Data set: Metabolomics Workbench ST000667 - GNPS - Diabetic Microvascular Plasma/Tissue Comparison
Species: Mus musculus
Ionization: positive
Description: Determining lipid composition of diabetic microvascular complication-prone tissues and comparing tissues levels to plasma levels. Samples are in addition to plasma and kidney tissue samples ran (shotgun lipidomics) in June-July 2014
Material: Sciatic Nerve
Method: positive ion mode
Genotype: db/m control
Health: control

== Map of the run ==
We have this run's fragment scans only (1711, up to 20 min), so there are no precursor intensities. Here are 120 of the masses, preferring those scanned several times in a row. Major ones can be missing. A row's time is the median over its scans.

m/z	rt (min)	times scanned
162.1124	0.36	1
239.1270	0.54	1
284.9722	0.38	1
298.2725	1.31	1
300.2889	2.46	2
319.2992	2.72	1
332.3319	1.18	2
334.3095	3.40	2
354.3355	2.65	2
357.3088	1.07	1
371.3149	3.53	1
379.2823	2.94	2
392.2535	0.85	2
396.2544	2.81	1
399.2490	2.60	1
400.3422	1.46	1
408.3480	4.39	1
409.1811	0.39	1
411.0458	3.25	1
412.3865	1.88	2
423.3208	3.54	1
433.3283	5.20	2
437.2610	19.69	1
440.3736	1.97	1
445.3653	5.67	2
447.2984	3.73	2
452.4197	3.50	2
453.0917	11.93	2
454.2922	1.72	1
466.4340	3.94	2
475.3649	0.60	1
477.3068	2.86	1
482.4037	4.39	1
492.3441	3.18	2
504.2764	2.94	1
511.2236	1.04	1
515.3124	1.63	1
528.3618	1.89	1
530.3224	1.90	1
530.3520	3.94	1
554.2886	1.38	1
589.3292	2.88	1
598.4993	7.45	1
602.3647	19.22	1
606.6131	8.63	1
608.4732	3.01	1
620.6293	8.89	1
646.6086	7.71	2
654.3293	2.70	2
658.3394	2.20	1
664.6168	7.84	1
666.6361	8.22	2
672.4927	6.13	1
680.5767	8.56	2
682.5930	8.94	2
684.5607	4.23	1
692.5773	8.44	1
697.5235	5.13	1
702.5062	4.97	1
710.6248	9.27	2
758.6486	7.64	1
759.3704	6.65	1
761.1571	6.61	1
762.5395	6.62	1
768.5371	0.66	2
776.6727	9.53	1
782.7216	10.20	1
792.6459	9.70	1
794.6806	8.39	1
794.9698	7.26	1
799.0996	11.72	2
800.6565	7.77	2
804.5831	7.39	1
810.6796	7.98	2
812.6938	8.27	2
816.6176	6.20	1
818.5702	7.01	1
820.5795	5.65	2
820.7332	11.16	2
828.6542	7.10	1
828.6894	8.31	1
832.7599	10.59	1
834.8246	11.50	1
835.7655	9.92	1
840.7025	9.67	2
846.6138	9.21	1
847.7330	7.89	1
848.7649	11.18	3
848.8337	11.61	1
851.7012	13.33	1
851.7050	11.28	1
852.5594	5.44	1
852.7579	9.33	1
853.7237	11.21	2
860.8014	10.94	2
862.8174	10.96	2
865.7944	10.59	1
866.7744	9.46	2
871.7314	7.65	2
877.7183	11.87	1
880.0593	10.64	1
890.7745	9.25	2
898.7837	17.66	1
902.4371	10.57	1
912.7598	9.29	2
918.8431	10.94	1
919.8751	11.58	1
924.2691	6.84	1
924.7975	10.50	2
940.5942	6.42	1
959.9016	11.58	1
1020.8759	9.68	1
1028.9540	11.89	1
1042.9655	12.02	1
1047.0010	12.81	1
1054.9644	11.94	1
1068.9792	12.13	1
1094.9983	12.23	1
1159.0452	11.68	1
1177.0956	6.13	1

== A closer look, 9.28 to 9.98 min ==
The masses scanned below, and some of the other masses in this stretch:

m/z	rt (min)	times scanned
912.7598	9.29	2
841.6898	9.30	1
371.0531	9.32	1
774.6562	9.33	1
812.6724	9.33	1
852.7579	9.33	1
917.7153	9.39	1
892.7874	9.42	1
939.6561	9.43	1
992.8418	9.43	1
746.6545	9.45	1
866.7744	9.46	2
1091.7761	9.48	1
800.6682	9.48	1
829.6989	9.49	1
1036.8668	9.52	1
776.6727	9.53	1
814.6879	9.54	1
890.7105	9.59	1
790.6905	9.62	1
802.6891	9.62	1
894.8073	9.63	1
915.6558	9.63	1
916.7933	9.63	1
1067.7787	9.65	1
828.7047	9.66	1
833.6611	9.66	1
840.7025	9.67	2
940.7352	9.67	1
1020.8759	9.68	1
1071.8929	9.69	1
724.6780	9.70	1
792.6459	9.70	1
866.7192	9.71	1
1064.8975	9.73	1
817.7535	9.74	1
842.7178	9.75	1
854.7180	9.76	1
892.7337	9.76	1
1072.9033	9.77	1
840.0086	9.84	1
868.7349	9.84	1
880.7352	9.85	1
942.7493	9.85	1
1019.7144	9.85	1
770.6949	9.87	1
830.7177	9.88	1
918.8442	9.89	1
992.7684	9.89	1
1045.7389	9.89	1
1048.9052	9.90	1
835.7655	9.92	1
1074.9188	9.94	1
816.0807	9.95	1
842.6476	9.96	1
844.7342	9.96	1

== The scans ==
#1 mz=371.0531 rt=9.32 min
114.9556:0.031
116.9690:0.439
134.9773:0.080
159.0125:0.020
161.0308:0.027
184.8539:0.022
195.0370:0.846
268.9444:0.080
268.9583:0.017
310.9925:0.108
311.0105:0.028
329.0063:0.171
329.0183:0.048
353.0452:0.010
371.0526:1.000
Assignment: Reads as metal adduct ion. Estimated probability 0.78.

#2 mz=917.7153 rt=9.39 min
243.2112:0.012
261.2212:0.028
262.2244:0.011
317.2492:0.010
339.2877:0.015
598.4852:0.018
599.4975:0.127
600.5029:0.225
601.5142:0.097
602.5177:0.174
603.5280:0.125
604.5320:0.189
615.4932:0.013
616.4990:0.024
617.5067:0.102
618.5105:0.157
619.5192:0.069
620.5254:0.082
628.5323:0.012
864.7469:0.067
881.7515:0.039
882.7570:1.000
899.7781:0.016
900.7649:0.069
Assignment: Ion formula C57H98NaO7+; adduct and structure open. Another ion of the same compound would help confirm this.

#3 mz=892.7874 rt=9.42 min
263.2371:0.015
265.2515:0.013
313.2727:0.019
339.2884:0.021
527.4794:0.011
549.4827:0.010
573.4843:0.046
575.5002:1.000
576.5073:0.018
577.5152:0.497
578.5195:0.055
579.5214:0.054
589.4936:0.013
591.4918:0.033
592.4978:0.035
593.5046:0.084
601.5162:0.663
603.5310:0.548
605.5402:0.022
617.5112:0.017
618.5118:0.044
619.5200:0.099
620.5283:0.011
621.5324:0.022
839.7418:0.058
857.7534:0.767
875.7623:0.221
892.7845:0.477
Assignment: Likely formula C55H102O7 ([M+NH4]+, ion C55H106NO7+).

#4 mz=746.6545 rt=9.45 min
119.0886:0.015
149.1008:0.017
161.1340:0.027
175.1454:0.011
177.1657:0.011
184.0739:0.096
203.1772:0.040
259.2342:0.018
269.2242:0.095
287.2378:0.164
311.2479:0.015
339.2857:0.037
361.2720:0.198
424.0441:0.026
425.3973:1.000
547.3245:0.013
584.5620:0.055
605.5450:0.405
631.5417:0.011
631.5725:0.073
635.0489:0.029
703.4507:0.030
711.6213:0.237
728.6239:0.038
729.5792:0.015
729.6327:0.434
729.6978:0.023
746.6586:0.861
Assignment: Mass differences fit NH3 to 729.6327, H2O + NH3 to 711.6213.

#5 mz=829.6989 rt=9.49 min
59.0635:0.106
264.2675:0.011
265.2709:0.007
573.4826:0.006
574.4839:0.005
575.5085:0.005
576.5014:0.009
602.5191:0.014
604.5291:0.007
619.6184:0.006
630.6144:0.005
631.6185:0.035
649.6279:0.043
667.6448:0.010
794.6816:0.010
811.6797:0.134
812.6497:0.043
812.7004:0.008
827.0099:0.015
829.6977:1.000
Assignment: Ion formula C51H93N2O6+; adduct and structure open. Another ion of the same compound would help confirm this.

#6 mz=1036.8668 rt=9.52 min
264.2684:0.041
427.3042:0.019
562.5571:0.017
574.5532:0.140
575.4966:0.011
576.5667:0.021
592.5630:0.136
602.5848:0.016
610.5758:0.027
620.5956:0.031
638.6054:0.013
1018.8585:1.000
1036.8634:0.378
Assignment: Likely formula C62H117NO10 ([M+H]+, ion C62H118NO10+).

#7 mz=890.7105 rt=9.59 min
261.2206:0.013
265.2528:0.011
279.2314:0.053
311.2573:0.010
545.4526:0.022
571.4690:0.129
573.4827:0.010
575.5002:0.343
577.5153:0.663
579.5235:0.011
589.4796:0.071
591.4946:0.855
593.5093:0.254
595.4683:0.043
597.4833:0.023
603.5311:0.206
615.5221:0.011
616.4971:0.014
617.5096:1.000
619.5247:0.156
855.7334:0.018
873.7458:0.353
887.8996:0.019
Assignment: Best ion formula, uncertain: C57H94NO6+. What was isolated is the M+2 isotope of that ion.

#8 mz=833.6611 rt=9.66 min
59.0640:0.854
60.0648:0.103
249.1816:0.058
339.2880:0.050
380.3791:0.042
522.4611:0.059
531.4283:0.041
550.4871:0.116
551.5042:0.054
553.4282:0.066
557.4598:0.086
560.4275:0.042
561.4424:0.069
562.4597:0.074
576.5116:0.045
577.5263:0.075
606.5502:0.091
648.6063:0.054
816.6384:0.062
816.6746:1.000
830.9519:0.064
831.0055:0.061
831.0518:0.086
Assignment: Ion formula C52H90NaO6+; adduct and structure open. Another ion of the same compound would help confirm this.

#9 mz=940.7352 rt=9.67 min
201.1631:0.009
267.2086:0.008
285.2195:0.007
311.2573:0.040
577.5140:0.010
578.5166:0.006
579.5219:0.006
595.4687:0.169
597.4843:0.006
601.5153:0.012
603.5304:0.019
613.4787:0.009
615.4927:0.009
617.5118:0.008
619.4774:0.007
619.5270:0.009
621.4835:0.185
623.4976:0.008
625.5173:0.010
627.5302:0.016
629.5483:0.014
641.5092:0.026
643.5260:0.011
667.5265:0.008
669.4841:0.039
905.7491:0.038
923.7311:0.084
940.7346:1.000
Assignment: Ion formula C61H98NO6+; adduct and structure open. A better scan would help confirm this.

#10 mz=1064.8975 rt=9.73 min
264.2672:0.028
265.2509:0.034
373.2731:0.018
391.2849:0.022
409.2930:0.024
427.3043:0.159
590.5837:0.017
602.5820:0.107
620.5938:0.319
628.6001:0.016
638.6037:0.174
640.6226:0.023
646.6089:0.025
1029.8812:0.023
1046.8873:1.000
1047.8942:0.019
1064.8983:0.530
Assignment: Best ion formula, uncertain: C64H120NO10+. What was isolated is the M+2 isotope of that ion.

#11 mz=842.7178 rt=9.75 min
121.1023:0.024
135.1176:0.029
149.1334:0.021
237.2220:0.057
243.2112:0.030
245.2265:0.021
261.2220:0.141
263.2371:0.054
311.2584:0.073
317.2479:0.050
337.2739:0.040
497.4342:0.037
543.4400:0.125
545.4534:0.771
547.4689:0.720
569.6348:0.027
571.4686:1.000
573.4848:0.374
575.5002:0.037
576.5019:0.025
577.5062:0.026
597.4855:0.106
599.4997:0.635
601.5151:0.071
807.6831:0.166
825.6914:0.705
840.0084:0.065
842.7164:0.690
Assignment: Formula only (level 4): ion C53H96NO6+; adduct uncertain.
Peak assignments:
237.2220 C16H29O+
261.2220 C18H29O+
263.2371 C18H31O+
311.2584 C19H35O3+
317.2479 C21H33O2+
337.2739 C21H37O3+
543.4400 C35H59O4+
573.4848 C37H65O4+
597.4855 C39H65O4+
807.6831 C53H91O5+ (loss of H2O + NH3)
842.7164 C53H96NO6+ (precursor)

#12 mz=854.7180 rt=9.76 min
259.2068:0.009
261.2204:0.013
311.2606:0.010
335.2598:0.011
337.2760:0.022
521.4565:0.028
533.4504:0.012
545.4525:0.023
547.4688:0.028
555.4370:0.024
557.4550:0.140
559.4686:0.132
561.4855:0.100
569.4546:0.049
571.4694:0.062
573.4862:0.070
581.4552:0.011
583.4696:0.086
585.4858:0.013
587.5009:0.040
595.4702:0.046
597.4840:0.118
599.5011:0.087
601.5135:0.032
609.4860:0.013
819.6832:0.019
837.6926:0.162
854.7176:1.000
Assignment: Level 3: TG 51:6 | C54H92O6 | [M+NH4]+.
Peak assignments:
259.2068 C18H27O+
261.2204 C18H29O+
311.2606 C19H35O3+
335.2598 C21H35O3+
337.2760 C21H37O3+
521.4565 C33H61O4+
557.4550 C36H61O4+
561.4855 C36H65O4+
569.4546 C37H61O4+
571.4694 C37H63O4+
573.4862 C37H65O4+
581.4552 C38H61O4+
583.4696 C38H63O4+
585.4858 C38H65O4+
587.5009 C38H67O4+
595.4702 C39H63O4+
599.5011 C39H67O4+
609.4860 C40H65O4+
819.6832 C54H91O5+ (loss of H2O + NH3)
837.6926 C54H93O6+ (loss of NH3)
854.7176 C54H96NO6+ (precursor)

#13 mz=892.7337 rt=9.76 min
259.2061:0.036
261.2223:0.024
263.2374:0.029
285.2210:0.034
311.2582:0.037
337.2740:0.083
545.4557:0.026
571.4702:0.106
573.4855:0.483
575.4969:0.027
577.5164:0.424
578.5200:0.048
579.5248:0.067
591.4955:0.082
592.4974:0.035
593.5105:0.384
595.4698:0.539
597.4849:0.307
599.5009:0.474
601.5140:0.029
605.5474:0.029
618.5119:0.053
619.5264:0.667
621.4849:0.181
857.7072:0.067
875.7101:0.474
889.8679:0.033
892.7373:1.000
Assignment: triacylglycerol; TG 54:8; C57H94O6; [M+NH4]+. Only the total of carbons and double bonds is known.
Peak assignments:
259.2061 C18H27O+
263.2374 C18H31O+
285.2210 C20H29O+
311.2582 C19H35O3+
337.2740 C21H37O3+
571.4702 C37H63O4+
573.4855 C37H65O4+
577.5164 C37H69O4+
591.4955 C37H67O5+
595.4698 C39H63O4+
597.4849 C39H65O4+
599.5009 C39H67O4+
605.5474 C39H73O4+
618.5119 C38H68NO5+
619.5264 C39H71O5+
621.4849 C41H65O4+
857.7072 C57H93O5+ (loss of H2O + NH3)
875.7101 C57H95O6+ (loss of NH3)
892.7373 C57H98NO6+ (precursor)

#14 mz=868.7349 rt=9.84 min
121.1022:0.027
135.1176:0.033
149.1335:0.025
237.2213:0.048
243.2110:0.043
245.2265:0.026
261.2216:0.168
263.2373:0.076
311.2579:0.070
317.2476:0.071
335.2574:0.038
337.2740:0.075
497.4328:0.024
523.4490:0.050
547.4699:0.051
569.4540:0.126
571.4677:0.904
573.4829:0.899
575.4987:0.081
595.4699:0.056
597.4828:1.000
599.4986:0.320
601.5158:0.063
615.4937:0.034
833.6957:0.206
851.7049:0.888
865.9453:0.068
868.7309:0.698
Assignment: Level 4: C55H98NO6+.
Peak assignments:
237.2213 C16H29O+
243.2110 C18H27+
261.2216 C18H29O+
263.2373 C18H31O+
311.2579 C19H35O3+
317.2476 C21H33O2+
337.2740 C21H37O3+
523.4490 C36H59O2+
547.4699 C35H63O4+
569.4540 C37H61O4+
595.4699 C39H63O4+
601.5158 C39H69O4+
868.7309 C55H98NO6+ (precursor)

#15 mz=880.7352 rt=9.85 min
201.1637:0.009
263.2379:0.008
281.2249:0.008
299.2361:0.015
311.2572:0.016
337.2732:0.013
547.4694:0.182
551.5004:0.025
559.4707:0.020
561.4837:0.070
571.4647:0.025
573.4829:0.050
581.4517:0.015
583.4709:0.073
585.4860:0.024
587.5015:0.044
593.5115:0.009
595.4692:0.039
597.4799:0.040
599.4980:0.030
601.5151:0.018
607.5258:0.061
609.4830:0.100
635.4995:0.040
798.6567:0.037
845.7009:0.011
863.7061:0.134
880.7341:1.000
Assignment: Ion formula C56H98NO6+; adduct and structure open. Estimated probability 0.96.
Peak assignments:
201.1637 C15H21+
263.2379 C18H31O+
281.2249 C21H29+
299.2361 C21H31O+
311.2572 C19H35O3+
337.2732 C21H37O3+
547.4694 C35H63O4+
551.5004 C35H67O4+
559.4707 C36H63O4+
571.4647 C36H61NO4+•
583.4709 C38H63O4+
585.4860 C38H65O4+
587.5015 C38H67O4+
593.5115 C37H69O5+
595.4692 C39H63O4+
597.4799 C38H63NO4+•
798.6567 C50H88NO6+ (loss of C6H10)
845.7009 C56H93O5+ (loss of H2O + NH3)
880.7341 C56H98NO6+ (precursor)

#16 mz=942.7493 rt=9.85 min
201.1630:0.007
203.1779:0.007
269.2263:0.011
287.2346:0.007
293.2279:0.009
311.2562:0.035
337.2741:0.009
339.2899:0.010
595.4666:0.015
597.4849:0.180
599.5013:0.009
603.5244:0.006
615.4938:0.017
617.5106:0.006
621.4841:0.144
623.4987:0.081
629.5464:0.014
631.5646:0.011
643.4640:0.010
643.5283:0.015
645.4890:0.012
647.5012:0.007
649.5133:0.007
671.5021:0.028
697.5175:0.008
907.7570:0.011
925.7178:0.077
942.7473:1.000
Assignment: The ion is best explained as C61H100NO6+.
Peak assignments:
269.2263 C20H29+
293.2279 C22H29+
337.2741 C21H37O3+
339.2899 C21H39O3+
597.4849 C39H65O4+
599.5013 C39H67O4+
631.5646 C41H75O4+
643.5283 C41H71O5+
645.4890 C43H65O4+
647.5012 C43H67O4+
671.5021 C45H67O4+
697.5175 C47H69O4+
942.7473 C61H100NO6+ (precursor)

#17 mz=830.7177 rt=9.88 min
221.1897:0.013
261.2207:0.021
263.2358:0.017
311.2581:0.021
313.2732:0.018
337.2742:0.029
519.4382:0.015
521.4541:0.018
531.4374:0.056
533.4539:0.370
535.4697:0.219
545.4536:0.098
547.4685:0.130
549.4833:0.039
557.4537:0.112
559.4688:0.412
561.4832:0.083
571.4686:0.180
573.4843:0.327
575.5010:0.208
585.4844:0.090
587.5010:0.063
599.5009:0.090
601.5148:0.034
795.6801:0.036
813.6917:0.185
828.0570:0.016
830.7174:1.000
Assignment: Level 4: C52H96NO6+.
Peak assignments:
261.2207 C18H29O+
263.2358 C18H31O+
311.2581 C19H35O3+
313.2732 C19H37O3+
337.2742 C21H37O3+
521.4541 C33H61O4+
533.4539 C34H61O4+
535.4697 C34H63O4+
545.4536 C35H61O4+
557.4537 C36H61O4+
575.5010 C37H67O4+
587.5010 C38H67O4+
599.5009 C39H67O4+
830.7174 C52H96NO6+ (precursor)

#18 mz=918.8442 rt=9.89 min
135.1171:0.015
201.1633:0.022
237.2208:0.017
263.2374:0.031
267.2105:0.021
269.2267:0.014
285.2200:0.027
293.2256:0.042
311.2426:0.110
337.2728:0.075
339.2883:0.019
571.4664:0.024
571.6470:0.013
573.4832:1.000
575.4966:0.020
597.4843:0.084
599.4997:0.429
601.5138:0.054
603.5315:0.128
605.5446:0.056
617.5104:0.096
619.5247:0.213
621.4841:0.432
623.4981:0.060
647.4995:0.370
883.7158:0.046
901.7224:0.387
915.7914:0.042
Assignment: Best ion formula, uncertain: C58H112NO6+. Some main peaks are unassigned, so the spectrum may be mixed.

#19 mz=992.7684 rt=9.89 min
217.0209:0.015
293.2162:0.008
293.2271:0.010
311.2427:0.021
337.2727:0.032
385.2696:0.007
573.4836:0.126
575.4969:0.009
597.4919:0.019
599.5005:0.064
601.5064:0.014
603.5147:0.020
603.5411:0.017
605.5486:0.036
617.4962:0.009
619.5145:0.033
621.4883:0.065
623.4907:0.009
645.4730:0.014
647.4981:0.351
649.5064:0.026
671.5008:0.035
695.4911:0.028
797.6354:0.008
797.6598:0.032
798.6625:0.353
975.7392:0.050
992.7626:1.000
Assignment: The ion is best explained as C65H102NO6+.
Peak assignments:
337.2727 C21H37O3+
599.5005 C39H67O4+
603.5147 C42H67O2+
605.5486 C39H73O4+
621.4883 C41H65O4+
671.5008 C45H67O4+
797.6598 C58H85O+
975.7392 C65H99O6+ (loss of NH3)
992.7626 C65H102NO6+ (precursor)

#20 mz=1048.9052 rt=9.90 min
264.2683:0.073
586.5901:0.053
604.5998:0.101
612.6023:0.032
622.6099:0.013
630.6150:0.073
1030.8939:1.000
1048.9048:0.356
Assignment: Best ion formula, uncertain: C64H122NO9+.

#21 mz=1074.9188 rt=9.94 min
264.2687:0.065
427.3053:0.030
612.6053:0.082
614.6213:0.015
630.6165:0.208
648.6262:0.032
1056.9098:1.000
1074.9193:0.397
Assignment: Likely formula C66H123NO9 ([M+H]+, ion C66H124NO9+).

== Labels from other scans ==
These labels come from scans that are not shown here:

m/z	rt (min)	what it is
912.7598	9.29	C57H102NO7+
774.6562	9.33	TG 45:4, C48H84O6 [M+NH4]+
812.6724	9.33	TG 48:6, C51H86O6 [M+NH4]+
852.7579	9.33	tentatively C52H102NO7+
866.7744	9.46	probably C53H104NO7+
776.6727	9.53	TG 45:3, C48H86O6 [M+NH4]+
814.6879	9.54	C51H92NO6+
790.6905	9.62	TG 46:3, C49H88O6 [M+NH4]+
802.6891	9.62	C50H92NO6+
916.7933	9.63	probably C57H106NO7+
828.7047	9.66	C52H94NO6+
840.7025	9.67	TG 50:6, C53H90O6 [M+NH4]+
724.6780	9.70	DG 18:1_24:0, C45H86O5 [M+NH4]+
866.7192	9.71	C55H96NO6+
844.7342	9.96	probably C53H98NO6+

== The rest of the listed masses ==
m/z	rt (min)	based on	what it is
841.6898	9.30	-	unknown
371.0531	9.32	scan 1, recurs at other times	probably a metal adduct ion (perhaps background, or a peak's tail)
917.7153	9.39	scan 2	probably C57H98NaO7+
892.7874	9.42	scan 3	probably C55H102O7 [M+NH4]+
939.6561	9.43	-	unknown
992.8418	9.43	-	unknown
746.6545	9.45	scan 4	unknown
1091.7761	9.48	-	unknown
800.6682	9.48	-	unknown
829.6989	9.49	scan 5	probably C51H93N2O6+
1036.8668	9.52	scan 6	probably C62H117NO10 [M+H]+
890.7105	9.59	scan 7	perhaps an isotope peak of C57H94NO6+
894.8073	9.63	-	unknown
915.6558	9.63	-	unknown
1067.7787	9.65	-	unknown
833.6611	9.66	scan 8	probably C52H90NaO6+
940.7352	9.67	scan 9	probably C61H98NO6+
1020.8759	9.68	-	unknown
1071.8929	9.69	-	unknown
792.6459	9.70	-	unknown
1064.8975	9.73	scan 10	perhaps an isotope peak of C64H120NO10+
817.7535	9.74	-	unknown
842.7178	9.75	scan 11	C53H96NO6+
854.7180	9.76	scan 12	TG 51:6, C54H92O6 [M+NH4]+
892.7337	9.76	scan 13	TG 54:8, C57H94O6 [M+NH4]+
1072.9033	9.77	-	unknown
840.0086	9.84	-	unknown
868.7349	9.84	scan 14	C55H98NO6+
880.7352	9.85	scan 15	C56H98NO6+
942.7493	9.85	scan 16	C61H100NO6+
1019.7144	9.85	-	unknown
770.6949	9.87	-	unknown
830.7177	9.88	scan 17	C52H96NO6+
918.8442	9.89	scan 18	tentatively C58H112NO6+ (the spectrum may be mixed)
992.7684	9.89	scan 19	C65H102NO6+
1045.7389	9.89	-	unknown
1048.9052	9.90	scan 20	tentatively C64H122NO9+
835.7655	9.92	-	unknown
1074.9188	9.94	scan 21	probably C66H123NO9 [M+H]+
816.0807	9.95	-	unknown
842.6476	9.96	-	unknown